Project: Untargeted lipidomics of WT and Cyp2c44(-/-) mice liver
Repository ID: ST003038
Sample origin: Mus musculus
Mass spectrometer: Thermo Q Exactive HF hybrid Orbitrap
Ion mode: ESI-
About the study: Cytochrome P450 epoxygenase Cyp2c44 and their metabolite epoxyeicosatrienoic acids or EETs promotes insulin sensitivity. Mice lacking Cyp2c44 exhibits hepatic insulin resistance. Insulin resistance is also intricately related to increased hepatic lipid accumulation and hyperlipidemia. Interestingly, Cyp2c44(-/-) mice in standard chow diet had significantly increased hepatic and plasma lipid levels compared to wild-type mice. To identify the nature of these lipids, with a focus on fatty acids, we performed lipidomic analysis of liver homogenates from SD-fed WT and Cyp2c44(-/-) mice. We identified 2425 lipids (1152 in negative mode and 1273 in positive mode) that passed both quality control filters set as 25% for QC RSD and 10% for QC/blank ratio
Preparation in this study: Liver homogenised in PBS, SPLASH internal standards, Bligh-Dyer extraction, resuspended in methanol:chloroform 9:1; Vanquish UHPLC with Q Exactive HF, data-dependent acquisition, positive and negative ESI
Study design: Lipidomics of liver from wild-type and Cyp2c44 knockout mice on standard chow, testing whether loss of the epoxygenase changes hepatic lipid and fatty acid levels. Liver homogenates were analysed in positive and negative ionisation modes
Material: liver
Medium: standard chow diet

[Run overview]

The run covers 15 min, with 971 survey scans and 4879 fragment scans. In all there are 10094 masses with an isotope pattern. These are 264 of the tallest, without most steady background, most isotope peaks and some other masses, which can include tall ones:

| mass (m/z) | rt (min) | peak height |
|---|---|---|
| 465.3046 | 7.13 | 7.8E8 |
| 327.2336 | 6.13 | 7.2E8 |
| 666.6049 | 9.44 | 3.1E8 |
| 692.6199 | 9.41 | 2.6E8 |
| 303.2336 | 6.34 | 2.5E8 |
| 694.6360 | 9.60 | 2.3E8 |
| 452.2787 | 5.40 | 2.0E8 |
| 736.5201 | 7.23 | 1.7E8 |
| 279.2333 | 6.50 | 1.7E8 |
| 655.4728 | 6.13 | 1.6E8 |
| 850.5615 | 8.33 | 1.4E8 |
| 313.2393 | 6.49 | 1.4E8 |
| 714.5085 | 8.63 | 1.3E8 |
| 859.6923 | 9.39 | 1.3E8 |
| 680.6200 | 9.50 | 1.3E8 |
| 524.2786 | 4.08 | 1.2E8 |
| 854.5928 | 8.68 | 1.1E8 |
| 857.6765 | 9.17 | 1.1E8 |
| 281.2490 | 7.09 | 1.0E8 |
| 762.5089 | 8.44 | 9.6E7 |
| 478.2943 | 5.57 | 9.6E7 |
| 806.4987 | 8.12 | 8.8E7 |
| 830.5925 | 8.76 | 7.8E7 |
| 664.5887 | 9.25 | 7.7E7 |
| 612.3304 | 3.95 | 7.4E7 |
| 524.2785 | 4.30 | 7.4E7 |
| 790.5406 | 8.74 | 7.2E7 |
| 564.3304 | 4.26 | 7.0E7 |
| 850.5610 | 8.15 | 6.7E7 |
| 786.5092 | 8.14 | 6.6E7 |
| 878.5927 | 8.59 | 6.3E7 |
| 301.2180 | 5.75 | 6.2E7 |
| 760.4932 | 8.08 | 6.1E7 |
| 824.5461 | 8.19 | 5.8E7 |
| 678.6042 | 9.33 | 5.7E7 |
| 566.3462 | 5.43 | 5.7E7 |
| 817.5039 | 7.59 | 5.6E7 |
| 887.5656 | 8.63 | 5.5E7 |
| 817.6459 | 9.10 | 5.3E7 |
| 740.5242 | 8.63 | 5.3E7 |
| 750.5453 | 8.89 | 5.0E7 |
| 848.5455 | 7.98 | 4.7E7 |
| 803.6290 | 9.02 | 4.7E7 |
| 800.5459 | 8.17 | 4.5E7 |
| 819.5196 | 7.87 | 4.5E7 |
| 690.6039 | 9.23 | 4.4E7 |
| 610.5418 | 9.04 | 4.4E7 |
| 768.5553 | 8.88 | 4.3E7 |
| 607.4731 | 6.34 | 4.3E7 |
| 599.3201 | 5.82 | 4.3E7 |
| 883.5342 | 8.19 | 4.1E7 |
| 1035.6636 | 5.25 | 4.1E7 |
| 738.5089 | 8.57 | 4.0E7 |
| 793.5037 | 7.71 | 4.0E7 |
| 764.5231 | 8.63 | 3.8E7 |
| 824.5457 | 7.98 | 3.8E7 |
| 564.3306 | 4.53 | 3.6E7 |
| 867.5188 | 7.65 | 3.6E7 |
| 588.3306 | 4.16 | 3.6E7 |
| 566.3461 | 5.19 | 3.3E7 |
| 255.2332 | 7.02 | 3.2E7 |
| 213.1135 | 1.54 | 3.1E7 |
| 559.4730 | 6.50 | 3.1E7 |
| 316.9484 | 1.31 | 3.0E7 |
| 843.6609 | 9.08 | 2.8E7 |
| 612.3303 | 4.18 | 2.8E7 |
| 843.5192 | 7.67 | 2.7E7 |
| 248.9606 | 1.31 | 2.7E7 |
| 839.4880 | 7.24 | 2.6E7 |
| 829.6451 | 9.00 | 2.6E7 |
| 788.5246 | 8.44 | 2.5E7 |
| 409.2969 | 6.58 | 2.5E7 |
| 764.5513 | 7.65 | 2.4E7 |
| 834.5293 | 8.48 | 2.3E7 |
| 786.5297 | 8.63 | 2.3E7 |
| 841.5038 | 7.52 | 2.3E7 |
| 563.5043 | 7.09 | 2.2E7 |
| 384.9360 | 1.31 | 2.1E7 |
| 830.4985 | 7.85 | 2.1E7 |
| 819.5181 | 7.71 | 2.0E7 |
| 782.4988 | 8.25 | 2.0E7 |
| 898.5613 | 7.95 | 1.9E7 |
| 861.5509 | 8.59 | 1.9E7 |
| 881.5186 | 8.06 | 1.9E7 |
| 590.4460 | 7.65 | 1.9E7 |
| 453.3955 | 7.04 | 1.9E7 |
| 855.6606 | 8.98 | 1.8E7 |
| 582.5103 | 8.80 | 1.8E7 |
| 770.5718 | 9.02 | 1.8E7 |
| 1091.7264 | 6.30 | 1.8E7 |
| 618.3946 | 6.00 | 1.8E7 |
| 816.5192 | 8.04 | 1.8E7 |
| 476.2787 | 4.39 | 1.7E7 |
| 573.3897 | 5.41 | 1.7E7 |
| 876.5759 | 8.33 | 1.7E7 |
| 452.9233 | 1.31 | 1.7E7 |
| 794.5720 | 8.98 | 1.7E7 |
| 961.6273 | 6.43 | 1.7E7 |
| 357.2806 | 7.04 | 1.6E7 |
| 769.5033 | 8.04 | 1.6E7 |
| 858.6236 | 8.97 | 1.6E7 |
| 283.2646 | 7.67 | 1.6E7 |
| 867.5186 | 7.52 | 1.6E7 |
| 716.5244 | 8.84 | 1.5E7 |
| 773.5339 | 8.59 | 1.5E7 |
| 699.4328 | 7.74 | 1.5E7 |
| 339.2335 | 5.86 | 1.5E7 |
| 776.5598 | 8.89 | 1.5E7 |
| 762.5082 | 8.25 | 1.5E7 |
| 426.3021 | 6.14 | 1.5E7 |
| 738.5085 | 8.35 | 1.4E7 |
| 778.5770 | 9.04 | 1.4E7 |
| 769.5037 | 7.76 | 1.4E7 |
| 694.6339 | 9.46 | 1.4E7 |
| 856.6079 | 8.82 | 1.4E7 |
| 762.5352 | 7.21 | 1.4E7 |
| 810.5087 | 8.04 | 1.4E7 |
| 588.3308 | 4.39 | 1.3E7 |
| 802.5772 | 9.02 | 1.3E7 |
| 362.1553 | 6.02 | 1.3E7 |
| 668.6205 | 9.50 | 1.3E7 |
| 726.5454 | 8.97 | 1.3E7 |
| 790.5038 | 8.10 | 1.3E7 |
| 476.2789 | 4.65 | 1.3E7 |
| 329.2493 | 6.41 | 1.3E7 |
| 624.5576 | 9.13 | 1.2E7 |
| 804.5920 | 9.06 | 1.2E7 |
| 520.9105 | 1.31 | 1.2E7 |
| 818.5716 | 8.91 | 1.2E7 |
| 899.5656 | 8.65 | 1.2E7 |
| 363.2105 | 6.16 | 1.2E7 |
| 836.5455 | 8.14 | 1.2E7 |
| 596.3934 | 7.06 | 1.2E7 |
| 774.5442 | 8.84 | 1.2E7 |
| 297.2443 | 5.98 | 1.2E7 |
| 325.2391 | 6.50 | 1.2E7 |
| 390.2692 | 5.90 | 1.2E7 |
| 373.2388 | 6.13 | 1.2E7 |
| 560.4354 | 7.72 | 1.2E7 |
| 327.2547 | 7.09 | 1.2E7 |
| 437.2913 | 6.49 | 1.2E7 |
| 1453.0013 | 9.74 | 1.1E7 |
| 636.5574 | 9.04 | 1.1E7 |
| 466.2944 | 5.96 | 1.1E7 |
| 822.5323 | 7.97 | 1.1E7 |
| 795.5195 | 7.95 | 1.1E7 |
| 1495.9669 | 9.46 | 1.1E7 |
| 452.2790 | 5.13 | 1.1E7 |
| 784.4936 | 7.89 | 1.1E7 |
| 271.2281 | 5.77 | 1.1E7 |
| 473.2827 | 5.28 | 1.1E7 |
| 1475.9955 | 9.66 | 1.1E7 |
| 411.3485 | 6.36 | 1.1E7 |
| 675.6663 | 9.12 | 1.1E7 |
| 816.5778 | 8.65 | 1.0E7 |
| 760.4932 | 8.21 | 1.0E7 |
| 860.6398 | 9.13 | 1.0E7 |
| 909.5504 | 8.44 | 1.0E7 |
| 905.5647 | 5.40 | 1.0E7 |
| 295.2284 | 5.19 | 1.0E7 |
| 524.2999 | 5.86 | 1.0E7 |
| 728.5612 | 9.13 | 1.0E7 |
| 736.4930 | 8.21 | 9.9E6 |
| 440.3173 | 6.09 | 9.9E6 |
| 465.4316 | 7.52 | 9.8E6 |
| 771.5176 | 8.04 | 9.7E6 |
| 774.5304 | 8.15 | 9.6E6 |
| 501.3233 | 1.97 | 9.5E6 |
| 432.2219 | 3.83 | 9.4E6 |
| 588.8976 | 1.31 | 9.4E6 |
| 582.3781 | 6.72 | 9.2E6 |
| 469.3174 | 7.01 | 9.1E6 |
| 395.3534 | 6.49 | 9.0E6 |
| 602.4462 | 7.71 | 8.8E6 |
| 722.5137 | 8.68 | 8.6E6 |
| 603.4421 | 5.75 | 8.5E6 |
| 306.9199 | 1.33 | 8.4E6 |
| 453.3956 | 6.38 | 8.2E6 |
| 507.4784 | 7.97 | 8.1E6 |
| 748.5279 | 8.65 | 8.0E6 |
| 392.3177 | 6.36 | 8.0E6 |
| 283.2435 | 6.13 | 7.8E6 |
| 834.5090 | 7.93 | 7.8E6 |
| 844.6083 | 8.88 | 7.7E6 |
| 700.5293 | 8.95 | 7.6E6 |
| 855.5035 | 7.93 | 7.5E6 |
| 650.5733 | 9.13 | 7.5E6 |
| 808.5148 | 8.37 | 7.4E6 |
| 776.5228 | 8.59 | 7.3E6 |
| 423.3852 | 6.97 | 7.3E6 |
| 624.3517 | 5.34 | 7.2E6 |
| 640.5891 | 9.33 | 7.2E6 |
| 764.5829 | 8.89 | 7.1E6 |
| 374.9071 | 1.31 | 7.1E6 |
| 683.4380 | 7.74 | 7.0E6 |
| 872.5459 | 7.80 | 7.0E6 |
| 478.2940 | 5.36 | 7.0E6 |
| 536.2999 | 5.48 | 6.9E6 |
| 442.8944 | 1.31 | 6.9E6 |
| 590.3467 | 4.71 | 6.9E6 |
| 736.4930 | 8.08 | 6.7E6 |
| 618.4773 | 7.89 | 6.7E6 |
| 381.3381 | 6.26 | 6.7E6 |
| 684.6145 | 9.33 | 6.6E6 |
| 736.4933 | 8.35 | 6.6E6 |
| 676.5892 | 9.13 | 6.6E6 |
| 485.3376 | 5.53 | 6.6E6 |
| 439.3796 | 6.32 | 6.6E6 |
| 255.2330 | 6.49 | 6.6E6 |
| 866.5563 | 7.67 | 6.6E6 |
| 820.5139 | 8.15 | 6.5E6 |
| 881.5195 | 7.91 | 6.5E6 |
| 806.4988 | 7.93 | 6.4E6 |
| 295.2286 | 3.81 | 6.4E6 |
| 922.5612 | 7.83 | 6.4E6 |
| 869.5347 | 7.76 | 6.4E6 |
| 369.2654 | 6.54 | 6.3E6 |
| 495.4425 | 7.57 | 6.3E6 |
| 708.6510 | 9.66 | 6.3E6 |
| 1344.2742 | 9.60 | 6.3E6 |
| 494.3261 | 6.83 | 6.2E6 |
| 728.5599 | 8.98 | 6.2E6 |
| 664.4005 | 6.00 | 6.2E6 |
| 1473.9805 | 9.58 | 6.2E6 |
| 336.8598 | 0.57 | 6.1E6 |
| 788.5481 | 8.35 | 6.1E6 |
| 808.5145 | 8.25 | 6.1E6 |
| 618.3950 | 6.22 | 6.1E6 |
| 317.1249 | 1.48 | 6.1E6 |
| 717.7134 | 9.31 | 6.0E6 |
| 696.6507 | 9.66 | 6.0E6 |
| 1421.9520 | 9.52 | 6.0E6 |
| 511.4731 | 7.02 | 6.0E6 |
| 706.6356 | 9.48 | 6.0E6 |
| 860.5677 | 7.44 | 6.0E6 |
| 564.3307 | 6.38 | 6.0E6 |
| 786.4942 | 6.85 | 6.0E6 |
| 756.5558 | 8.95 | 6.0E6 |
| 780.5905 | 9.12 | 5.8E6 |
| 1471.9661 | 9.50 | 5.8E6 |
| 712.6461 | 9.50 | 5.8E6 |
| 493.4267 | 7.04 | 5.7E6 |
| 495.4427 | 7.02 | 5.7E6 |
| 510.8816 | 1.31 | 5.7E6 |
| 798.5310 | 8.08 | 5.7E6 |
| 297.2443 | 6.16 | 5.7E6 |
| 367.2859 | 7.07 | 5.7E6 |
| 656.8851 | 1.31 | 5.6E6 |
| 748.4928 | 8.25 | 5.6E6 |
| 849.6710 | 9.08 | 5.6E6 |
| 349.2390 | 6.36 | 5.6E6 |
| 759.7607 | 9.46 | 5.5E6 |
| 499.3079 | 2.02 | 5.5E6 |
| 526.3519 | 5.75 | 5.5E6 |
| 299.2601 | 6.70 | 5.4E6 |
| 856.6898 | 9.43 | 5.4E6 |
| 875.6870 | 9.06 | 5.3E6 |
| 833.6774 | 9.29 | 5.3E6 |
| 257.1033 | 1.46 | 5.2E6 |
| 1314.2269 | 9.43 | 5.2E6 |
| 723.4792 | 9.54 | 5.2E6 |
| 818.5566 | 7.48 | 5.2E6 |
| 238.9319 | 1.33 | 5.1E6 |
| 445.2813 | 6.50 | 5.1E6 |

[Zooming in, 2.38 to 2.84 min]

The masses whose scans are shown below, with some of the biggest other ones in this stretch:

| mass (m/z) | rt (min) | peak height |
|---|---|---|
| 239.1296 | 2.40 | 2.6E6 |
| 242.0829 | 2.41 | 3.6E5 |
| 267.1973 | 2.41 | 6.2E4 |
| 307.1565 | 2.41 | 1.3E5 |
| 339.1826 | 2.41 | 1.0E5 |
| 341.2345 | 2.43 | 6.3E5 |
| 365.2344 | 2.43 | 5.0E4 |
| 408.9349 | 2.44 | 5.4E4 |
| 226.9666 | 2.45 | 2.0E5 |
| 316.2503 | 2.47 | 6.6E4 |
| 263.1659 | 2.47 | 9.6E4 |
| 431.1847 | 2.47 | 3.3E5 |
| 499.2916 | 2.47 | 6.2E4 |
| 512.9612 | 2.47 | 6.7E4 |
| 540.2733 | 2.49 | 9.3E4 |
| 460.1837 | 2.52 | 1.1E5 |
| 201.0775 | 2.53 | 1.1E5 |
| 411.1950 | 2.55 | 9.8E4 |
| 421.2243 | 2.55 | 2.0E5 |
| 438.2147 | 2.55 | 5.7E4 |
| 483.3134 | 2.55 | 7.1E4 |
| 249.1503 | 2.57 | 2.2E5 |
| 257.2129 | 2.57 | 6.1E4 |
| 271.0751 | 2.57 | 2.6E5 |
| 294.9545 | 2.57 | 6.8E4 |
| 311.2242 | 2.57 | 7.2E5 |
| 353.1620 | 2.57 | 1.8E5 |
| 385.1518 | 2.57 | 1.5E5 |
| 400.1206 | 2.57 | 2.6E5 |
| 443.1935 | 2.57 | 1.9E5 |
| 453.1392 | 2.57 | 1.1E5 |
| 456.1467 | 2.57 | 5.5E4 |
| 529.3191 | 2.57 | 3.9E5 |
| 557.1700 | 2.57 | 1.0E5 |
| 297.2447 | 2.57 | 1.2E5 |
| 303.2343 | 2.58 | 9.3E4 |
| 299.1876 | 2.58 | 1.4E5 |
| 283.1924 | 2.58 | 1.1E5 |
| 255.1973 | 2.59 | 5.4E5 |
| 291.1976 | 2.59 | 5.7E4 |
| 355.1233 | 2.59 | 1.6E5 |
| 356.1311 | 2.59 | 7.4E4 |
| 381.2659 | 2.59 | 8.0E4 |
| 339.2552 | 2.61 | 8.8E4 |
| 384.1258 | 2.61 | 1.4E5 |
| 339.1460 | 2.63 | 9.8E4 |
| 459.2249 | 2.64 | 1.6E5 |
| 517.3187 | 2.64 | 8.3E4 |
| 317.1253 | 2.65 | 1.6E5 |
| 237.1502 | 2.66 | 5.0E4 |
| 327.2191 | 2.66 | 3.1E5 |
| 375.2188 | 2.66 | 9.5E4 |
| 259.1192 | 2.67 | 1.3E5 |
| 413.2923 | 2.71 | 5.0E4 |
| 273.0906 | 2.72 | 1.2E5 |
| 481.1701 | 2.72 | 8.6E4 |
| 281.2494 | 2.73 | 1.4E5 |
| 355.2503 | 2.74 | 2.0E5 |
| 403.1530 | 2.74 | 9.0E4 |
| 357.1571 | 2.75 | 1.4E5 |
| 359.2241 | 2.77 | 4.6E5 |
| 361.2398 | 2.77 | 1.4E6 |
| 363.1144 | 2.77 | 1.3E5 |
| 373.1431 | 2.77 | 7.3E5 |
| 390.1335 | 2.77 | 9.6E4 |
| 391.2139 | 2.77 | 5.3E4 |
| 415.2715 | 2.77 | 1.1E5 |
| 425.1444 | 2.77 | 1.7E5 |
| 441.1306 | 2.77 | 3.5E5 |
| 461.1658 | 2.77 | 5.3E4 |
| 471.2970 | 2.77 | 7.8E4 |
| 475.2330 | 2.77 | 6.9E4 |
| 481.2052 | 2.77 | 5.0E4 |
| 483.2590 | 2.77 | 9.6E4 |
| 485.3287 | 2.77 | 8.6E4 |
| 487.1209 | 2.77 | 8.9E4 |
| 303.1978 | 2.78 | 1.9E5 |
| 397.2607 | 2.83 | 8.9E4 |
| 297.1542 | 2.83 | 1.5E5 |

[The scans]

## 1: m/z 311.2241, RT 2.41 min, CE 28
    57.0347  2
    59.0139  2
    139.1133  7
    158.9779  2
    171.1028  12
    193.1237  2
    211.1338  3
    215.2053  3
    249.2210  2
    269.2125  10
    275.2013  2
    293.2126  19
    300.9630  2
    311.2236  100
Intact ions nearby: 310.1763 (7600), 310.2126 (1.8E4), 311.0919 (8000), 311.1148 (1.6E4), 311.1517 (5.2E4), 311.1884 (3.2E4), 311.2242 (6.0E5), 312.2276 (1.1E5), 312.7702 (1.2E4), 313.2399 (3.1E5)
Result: Composition C18H31O4-; not identified further.
Peak assignments: m/z 57.0347 C3H5O-; m/z 59.0139 C2H3O2-; m/z 139.1133 C9H15O-; m/z 171.1028 C9H15O3-; m/z 193.1237 C12H17O2-; m/z 211.1338 C12H19O3-; m/z 269.2125 C16H29O3-; m/z 275.2013 C18H27O2-; m/z 293.2126 C18H29O3-; m/z 311.2236 precursor

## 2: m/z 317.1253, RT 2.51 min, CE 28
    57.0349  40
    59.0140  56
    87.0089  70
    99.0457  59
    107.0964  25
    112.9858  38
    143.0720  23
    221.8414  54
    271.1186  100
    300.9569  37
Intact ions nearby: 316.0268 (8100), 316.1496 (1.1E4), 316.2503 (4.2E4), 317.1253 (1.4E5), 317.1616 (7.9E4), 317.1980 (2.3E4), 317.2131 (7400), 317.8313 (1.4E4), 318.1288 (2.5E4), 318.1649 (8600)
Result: Composition C14H21O8-; not identified further.
Peak assignments: m/z 57.0349 C3H5O-; m/z 59.0140 C2H3O2-; m/z 87.0089 C3H3O3-; m/z 99.0457 C5H7O2-; m/z 143.0720 C7H11O3-; m/z 271.1186 C13H19O6-

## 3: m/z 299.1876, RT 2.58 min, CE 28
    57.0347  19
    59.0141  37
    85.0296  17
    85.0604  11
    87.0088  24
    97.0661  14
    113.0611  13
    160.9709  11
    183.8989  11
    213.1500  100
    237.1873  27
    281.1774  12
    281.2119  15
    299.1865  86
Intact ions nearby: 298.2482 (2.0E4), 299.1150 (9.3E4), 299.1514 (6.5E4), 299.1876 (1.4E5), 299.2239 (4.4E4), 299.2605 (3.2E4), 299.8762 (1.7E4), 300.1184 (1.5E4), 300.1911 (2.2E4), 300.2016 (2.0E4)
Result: Tentative composition C16H27O5-. The spectrum may be mixed.
Peak assignments: m/z 57.0347 C3H5O-; m/z 59.0141 C2H3O2-; m/z 85.0296 C4H5O2-; m/z 87.0088 C3H3O3-; m/z 97.0661 C6H9O-; m/z 113.0611 C6H9O2-; m/z 213.1500 C12H21O3-; m/z 237.1873 C15H25O2-; m/z 281.1774 C16H25O4-; m/z 299.1865 precursor

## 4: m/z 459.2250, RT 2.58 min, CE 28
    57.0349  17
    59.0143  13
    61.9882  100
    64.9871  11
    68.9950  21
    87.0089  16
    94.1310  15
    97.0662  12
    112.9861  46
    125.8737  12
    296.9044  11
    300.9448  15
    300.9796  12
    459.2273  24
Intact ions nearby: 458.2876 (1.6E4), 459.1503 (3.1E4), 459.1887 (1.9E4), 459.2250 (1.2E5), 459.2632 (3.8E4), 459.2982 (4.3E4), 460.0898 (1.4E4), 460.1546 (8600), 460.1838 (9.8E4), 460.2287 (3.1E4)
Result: Tentative composition C22H35O10-. The call may need more than this one scan. Much of the strong signal is not assigned to this ion. The spectrum may be mixed.

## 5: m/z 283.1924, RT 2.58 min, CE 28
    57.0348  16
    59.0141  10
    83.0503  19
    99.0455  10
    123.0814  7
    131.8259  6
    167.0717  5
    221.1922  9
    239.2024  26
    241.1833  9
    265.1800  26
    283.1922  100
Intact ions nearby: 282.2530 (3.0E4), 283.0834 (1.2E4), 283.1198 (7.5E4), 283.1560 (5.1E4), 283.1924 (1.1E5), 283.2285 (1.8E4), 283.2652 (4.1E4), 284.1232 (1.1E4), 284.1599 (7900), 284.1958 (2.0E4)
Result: Ion C16H27O4-, likely [M-H]- of C16H28O4; structure open. The spectrum may be mixed.
Peak assignments: m/z 57.0348 C3H5O-; m/z 59.0141 C2H3O2-; m/z 83.0503 C5H7O-; m/z 99.0455 C5H7O2-; m/z 123.0814 C8H11O-; m/z 167.0717 C9H11O3-; m/z 221.1922 C15H25O-; m/z 239.2024 C15H27O2-; m/z 283.1922 precursor

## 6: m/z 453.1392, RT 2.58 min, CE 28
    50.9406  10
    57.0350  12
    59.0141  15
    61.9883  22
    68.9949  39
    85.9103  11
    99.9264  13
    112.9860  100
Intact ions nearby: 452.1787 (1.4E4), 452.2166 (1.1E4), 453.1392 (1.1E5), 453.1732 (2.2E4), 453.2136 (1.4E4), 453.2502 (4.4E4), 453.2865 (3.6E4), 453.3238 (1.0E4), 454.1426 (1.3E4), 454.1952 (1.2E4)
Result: Small ions: 59.0141 C2H3O2-, 57.0350 C3H5O-. The spectrum may be mixed.

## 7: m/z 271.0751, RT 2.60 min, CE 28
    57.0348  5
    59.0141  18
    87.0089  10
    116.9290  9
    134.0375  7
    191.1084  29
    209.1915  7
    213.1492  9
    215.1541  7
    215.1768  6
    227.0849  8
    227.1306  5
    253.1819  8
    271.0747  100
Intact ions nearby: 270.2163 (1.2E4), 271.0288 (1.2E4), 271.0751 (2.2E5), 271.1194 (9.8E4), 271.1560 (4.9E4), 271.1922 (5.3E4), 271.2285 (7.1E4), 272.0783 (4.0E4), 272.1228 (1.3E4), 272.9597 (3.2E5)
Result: Candidate ion formulas, none certain: C13H16ClO4- 0.11. Precursor loses HPO3 to 191.1084. Small ions: 87.0089 C3H3O3-, 59.0141 C2H3O2-, 57.0348 C3H5O-. The spectrum may be mixed.

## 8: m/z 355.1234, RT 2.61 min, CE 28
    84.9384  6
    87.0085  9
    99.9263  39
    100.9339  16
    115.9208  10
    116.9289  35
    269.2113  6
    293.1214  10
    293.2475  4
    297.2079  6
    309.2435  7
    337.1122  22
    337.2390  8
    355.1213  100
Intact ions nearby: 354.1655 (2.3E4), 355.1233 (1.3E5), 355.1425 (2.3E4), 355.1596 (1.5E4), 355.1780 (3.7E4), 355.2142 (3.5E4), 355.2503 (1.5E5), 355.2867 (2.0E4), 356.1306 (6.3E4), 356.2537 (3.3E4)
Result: Precursor loses H2O to 337.1122. Small ions: 87.0085 C3H3O3-. The spectrum may be mixed.

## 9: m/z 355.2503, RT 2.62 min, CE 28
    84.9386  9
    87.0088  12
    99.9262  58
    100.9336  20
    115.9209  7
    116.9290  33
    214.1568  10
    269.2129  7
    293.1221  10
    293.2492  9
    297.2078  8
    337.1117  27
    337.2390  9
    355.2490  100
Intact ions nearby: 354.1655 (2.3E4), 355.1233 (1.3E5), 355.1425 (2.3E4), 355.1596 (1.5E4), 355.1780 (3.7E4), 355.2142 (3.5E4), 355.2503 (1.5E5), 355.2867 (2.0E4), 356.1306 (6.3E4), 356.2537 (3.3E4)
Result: Small ions: 87.0088 C3H3O3-. The spectrum may be mixed.

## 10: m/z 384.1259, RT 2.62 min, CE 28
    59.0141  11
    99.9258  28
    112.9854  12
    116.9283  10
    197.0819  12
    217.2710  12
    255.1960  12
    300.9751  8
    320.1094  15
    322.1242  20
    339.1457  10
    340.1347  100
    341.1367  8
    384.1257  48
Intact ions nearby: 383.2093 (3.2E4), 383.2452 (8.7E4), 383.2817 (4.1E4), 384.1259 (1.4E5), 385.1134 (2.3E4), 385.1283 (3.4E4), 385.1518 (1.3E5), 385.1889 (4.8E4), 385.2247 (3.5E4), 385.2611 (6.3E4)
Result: Candidate ion formulas, none certain: C21H19FNO5- 0.24; C24H18NO4- 0.09. Precursor loses CH2O2 + H2O to 320.1094. Small ions: 59.0141 C2H3O2-.

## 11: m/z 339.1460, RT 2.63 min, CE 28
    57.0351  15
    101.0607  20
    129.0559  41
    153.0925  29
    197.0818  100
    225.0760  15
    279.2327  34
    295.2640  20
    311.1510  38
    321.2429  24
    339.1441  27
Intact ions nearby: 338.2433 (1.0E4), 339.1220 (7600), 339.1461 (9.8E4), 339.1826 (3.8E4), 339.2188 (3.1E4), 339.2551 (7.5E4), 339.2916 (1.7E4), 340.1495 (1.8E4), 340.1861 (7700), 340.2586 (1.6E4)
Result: Candidate ion formulas, none certain: C17H23O7- 0.74. Under C17H23O7-: fragment formulas: 311.1510 C16H23O6-, 197.0818 C10H13O4-, 153.0925 C9H13O2-, 129.0559 C6H9O3-, 101.0607 C5H9O2-, 57.0351 C3H5O-. Precursor loses CO to 311.1510. The spectrum may be mixed.

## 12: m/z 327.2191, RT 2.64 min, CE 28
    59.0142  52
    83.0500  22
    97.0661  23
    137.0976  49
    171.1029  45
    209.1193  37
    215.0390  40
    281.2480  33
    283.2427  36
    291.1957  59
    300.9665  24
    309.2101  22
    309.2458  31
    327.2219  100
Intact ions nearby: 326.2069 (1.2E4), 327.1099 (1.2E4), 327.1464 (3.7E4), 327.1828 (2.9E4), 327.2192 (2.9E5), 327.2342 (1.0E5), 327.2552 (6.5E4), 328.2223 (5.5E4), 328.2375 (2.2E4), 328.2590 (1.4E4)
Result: Small ions: 171.1029 C9H15O3-, 137.0976 C9H13O-, 97.0661 C6H9O-, 83.0500 C5H7O-, 59.0142 C2H3O2-.

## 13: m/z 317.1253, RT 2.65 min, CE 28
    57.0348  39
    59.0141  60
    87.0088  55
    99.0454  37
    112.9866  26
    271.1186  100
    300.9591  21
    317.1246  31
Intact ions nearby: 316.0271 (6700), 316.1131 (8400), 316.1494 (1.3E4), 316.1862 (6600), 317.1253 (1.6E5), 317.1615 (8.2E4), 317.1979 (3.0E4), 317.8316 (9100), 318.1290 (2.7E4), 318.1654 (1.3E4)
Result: Composition C14H21O8-; not identified further.
Peak assignments: m/z 57.0348 C3H5O-; m/z 59.0141 C2H3O2-; m/z 87.0088 C3H3O3-; m/z 99.0454 C5H7O2-; m/z 271.1186 C13H19O6-; m/z 317.1246 precursor

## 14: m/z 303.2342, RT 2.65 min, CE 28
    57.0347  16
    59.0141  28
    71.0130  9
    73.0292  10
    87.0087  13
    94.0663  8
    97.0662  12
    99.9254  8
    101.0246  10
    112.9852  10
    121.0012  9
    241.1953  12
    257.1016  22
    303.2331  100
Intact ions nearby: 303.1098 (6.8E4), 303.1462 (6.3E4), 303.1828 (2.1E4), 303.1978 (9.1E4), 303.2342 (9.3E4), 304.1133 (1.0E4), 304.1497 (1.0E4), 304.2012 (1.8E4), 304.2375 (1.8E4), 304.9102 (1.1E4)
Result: Composition C20H31O2-; not identified further. A better scan would help confirm this. The spectrum may be mixed.

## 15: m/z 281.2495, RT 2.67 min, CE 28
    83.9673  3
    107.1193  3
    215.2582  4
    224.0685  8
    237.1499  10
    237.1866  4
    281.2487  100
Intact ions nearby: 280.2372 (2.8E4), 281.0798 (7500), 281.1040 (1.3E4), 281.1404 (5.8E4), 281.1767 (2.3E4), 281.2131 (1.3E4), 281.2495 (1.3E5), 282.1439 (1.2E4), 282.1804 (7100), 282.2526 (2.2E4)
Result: Tentative composition C18H33O2-. May be an in-source fragment.

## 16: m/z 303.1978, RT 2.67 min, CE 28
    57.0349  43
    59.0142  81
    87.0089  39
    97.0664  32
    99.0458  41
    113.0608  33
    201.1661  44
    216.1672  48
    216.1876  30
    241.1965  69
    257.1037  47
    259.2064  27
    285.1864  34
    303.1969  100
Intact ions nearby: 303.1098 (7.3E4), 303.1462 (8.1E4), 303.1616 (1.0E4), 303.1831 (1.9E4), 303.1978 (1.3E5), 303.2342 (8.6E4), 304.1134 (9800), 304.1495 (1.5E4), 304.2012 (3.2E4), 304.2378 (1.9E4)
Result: Tentative composition C19H27O3-. The spectrum may be mixed.
Peak assignments: m/z 57.0349 C3H5O-; m/z 59.0142 C2H3O2-; m/z 87.0089 C3H3O3-; m/z 97.0664 C6H9O-; m/z 99.0458 C5H7O2-; m/z 113.0608 C6H9O2-; m/z 201.1661 C15H21-; m/z 241.1965 C18H25-; m/z 259.2064 C18H27O-; m/z 285.1864 C19H25O2-; m/z 303.1969 precursor

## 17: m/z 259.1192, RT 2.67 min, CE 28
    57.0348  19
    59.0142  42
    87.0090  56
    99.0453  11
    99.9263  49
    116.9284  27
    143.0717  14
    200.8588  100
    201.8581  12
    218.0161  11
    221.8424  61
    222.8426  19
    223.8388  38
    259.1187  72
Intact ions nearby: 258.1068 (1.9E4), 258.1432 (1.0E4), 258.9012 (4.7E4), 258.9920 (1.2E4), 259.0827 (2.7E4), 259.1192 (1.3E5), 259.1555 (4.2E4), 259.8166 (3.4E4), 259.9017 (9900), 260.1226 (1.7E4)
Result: Composition C12H19O6-; not identified further. A better scan would help confirm this. Much of the strong signal is not assigned to this ion. The spectrum may be mixed.

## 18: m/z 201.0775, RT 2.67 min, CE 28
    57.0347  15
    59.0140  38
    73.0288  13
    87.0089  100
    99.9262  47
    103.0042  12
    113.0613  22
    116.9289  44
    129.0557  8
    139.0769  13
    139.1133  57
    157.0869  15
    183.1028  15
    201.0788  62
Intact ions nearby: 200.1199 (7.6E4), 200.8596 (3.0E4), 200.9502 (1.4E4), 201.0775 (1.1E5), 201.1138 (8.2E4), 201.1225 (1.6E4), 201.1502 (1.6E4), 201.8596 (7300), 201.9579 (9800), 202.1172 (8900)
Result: Small ions: 139.0769 C8H11O2-, 129.0557 C6H9O3-, 113.0613 C6H9O2-, 103.0042 C3H3O4-, 87.0089 C3H3O3-, 59.0140 C2H3O2-, 57.0347 C3H5O-. The spectrum may be mixed.

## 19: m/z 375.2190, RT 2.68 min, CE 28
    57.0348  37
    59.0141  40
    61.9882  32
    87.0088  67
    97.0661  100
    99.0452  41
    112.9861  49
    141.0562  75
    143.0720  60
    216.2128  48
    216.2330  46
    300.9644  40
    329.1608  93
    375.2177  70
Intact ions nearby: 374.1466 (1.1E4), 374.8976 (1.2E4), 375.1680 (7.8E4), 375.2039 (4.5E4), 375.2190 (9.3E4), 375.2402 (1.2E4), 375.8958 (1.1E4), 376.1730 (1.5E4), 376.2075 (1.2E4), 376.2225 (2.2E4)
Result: Tentative composition C22H31O5-. A better scan would help confirm this. The spectrum may be mixed.

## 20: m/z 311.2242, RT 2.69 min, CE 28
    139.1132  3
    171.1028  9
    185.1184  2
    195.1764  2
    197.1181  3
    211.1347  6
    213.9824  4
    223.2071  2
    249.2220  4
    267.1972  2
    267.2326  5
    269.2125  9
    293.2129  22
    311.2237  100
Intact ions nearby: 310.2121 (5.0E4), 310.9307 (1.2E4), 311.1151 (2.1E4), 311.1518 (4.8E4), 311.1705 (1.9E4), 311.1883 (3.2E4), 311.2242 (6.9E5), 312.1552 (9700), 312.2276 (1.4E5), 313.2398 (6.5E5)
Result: Tentative composition C18H31O4-.
Peak assignments: m/z 139.1132 C9H15O-; m/z 171.1028 C9H15O3-; m/z 185.1184 C10H17O3-; m/z 195.1764 C13H23O-; m/z 197.1181 C11H17O3-; m/z 211.1347 C12H19O3-; m/z 223.2071 C15H27O-; m/z 249.2220 C17H29O-; m/z 267.1972 C16H27O3-; m/z 267.2326 C17H31O2-; m/z 269.2125 C16H29O3-; m/z 293.2129 C18H29O3-; m/z 311.2237 precursor

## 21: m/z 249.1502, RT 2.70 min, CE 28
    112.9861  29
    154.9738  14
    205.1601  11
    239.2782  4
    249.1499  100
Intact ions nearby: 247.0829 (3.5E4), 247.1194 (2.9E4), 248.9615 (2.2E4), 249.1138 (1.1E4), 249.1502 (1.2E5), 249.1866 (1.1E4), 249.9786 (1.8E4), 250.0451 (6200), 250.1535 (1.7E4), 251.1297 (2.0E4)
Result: Composition C15H21O3-; not identified further.

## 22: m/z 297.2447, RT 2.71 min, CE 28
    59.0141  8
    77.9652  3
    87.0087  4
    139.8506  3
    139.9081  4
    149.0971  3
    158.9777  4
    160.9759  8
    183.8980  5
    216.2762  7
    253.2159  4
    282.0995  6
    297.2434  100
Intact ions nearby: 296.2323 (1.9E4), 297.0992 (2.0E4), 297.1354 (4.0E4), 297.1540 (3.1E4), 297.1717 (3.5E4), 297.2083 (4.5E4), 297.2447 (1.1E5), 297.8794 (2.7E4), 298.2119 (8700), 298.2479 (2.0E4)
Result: Composition C18H33O3-; not identified further. A better scan would help confirm this. The spectrum may be mixed.

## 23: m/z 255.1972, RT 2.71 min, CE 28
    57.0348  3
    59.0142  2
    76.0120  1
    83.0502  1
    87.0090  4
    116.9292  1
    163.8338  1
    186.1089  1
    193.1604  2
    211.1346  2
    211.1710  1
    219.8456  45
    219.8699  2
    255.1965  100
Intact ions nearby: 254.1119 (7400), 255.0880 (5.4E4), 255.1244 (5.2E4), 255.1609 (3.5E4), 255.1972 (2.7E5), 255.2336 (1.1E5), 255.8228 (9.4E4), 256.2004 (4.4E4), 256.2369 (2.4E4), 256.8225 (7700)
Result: Small ions: 87.0090 C3H3O3-, 57.0348 C3H5O-. The spectrum may be mixed.

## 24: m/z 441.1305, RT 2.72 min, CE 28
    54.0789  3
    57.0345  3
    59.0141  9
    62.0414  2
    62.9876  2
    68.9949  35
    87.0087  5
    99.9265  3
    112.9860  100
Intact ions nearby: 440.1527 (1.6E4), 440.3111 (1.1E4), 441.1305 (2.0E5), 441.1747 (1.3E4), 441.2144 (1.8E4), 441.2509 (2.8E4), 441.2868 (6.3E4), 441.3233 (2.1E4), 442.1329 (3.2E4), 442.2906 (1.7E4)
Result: Small ions: 87.0087 C3H3O3-, 59.0141 C2H3O2-.

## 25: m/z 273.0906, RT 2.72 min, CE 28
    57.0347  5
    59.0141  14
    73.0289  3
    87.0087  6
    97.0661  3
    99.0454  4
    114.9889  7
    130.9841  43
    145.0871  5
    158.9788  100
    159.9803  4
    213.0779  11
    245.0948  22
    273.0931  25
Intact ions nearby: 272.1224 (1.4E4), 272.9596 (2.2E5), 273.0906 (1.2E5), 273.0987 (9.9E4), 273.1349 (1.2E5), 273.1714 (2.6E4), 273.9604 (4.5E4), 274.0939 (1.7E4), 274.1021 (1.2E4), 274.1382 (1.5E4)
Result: Small ions: 145.0871 C7H13O3-, 87.0087 C3H3O3-, 59.0141 C2H3O2-, 57.0347 C3H5O-. The spectrum may be mixed.

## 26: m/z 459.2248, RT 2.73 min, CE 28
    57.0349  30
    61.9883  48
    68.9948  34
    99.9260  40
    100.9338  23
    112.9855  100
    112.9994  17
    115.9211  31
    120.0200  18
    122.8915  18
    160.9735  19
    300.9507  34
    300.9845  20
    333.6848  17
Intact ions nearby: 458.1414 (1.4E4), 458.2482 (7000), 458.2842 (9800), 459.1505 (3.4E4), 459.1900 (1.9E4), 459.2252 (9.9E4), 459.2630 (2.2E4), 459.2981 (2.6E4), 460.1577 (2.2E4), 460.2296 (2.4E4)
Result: Small ions: 57.0349 C3H5O-. The spectrum may be mixed.

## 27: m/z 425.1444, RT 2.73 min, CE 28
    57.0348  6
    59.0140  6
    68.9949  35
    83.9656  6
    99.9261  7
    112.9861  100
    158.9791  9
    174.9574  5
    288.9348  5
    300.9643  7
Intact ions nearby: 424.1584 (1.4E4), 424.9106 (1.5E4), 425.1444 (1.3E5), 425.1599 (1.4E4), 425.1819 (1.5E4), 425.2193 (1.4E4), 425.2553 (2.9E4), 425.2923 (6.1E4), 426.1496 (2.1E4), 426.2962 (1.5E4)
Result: Small ions: 59.0140 C2H3O2-, 57.0348 C3H5O-. The spectrum may be mixed.

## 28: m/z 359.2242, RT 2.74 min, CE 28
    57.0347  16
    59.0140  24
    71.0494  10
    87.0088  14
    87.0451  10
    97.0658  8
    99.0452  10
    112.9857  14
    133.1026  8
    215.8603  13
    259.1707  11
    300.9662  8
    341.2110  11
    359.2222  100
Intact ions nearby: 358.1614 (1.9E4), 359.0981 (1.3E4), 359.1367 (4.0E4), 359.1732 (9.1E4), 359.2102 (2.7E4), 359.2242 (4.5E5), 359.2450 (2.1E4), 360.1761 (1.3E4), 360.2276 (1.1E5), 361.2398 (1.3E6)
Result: Tentative composition C22H31O4-.
Peak assignments: m/z 57.0347 C3H5O-; m/z 59.0140 C2H3O2-; m/z 71.0494 C4H7O-; m/z 87.0088 C3H3O3-; m/z 87.0451 C4H7O2-; m/z 97.0658 C6H9O-; m/z 99.0452 C5H7O2-; m/z 133.1026 C10H13-; m/z 259.1707 C17H23O2-; m/z 359.2222 precursor

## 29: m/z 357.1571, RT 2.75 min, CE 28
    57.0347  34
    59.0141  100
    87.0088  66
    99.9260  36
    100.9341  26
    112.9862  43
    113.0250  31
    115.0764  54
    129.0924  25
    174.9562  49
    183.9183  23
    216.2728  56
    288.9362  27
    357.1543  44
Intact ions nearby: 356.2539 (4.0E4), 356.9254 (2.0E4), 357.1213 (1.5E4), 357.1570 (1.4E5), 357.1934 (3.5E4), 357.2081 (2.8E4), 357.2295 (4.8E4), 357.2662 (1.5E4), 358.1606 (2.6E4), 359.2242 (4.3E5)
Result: Small ions: 129.0924 C7H13O2-, 115.0764 C6H11O2-, 113.0250 C5H5O3-, 87.0088 C3H3O3-, 59.0141 C2H3O2-, 57.0347 C3H5O-. Possible markers: 113.0250 (hexuronic acid or hexose fragment). The spectrum may be mixed.

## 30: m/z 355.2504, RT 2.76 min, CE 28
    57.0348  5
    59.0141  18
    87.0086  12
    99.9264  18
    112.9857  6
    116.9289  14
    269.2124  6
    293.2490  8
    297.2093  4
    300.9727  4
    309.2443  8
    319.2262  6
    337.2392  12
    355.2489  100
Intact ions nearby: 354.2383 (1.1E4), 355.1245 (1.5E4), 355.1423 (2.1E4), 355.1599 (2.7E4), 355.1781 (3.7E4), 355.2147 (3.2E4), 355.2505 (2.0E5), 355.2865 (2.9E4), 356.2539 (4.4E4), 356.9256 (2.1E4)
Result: Tentative composition C20H35O5-. A better scan would help confirm this.
Peak assignments: m/z 57.0348 C3H5O-; m/z 59.0141 C2H3O2-; m/z 87.0086 C3H3O3-; m/z 269.2124 C16H29O3-; m/z 293.2490 C19H33O2-; m/z 309.2443 C19H33O3-; m/z 337.2392 C20H33O4-; m/z 355.2489 precursor

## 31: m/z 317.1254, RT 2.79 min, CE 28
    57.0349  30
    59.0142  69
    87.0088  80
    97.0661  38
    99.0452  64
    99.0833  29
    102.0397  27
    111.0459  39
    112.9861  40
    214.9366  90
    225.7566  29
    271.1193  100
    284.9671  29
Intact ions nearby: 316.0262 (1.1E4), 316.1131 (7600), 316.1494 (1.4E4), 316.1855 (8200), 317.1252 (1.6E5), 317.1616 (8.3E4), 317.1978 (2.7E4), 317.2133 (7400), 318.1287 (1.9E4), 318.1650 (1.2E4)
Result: Composition C14H21O8-; not identified further.
Peak assignments: m/z 57.0349 C3H5O-; m/z 59.0142 C2H3O2-; m/z 87.0088 C3H3O3-; m/z 97.0661 C6H9O-; m/z 99.0452 C5H7O2-; m/z 111.0459 C6H7O2-; m/z 271.1193 C13H19O6-

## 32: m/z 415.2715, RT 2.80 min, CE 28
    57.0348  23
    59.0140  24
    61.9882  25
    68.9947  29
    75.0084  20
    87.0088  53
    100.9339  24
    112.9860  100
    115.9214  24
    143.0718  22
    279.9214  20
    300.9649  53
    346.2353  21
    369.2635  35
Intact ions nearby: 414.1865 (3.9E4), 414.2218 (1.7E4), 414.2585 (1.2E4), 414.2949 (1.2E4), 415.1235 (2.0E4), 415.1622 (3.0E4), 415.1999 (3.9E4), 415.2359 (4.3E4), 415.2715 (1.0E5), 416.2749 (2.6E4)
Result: Tentative composition C22H39O7-. A better scan would help confirm this. Much of the strong signal is not assigned to this ion. The spectrum may be mixed.

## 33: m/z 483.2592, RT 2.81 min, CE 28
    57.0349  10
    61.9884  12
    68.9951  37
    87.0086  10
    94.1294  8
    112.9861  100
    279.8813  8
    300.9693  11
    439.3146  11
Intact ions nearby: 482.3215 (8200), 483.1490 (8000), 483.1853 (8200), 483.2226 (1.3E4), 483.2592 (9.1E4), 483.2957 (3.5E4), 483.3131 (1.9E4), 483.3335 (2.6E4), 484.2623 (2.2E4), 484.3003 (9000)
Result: Tentative composition C23H38F3O7-. Another ion of the same compound would help confirm this. The spectrum may be mixed.
Peak assignments: m/z 57.0349 C3H5O-; m/z 68.9951 CF3-; m/z 87.0086 C3H3O3-; m/z 112.9861 C2F3O2-

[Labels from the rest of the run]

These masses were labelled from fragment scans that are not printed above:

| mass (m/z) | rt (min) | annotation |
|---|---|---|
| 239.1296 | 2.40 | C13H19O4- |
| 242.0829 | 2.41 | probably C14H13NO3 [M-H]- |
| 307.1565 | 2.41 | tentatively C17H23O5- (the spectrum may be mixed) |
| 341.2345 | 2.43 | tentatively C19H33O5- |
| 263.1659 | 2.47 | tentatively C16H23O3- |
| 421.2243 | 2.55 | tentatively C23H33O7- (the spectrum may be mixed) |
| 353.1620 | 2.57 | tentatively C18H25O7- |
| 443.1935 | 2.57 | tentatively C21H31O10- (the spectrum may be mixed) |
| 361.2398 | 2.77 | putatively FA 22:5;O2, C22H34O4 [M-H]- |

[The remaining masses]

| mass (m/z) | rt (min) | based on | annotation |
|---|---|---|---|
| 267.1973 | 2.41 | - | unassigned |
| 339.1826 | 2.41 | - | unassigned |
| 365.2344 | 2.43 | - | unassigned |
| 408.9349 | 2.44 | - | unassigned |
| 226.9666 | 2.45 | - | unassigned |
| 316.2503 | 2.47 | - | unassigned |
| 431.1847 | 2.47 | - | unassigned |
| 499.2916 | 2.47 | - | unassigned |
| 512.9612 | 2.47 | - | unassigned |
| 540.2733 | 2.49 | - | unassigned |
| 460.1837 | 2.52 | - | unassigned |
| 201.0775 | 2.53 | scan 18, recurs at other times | unassigned (perhaps background, or a peak's tail) |
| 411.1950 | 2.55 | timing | probably [M+Cl]- of the molecule that gives 421.2243 (tentatively C22H32O5) |
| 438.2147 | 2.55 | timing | probably [M+NO3]- of the molecule that gives 421.2243 (tentatively C22H32O5) |
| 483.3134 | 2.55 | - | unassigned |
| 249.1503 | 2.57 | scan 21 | probably C15H21O3- |
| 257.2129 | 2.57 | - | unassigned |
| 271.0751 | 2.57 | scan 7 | unassigned |
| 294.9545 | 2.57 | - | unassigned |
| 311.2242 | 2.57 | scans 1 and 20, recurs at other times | C18H31O4- (perhaps background, or a peak's tail) |
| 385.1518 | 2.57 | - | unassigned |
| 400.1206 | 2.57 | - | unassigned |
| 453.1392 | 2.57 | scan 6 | unassigned |
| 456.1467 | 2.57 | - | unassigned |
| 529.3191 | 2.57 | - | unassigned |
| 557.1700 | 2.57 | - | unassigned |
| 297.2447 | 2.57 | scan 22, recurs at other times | probably C18H33O3- (the spectrum may be mixed) (perhaps background, or a peak's tail) |
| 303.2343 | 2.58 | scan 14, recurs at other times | probably C20H31O2- (the spectrum may be mixed) (perhaps background, or a peak's tail) |
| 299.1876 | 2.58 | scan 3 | tentatively C16H27O5- (the spectrum may be mixed) |
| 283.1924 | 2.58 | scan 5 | probably C16H28O4 [M-H]- (the spectrum may be mixed) |
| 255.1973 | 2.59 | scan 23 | unassigned |
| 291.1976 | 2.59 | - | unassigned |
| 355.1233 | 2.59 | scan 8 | unassigned |
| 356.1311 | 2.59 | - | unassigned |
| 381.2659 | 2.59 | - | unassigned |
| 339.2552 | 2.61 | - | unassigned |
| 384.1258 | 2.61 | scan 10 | unassigned |
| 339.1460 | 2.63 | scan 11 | unassigned |
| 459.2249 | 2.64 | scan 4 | tentatively C22H35O10- (the spectrum may be mixed) |
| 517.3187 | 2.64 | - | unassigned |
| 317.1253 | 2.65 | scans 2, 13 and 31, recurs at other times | C14H21O8- (perhaps background, or a peak's tail) |
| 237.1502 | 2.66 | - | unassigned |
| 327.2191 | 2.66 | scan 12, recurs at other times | unassigned (perhaps background, or a peak's tail) |
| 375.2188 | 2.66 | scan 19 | tentatively C22H31O5- (the spectrum may be mixed) |
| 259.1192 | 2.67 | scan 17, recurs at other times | probably C12H19O6- (the spectrum may be mixed) (perhaps background, or a peak's tail) |
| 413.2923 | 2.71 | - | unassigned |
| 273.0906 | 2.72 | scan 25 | unassigned |
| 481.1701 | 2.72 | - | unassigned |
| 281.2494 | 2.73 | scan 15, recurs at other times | tentatively C18H33O2- (perhaps background, or a peak's tail) |
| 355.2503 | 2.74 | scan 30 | tentatively C20H35O5- |
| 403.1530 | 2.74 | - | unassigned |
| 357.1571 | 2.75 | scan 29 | unassigned |
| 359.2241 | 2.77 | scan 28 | tentatively C22H31O4- |
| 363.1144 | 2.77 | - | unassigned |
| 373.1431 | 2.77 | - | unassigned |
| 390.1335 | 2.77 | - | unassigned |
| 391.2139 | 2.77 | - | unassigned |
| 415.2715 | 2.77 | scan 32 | tentatively C22H39O7- (the spectrum may be mixed) |
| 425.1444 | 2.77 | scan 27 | unassigned |
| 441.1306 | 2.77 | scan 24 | unassigned |
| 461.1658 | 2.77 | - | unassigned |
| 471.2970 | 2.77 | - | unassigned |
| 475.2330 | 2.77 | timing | probably [M+CF3COO]- of the molecule that gives 361.2398 (putatively FA 22:5;O2) |
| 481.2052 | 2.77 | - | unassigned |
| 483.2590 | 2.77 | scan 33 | tentatively C23H38F3O7- (the spectrum may be mixed) |
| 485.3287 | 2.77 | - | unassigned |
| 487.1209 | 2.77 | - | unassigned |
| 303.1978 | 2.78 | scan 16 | tentatively C19H27O3- (the spectrum may be mixed) |
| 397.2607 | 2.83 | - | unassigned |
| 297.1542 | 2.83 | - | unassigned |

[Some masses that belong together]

- At 2.55 min, 3 masses probably come from one molecule, C22H32O5: 421.2243 [M+HCOO]-, 411.1950 [M+Cl]- and 438.2147 [M+NO3]-.
- At 2.77 min, 2 masses probably come from one molecule, putatively FA 22:5;O2 (C22H34O4): 361.2398 [M-H]- and 475.2330 [M+CF3COO]-.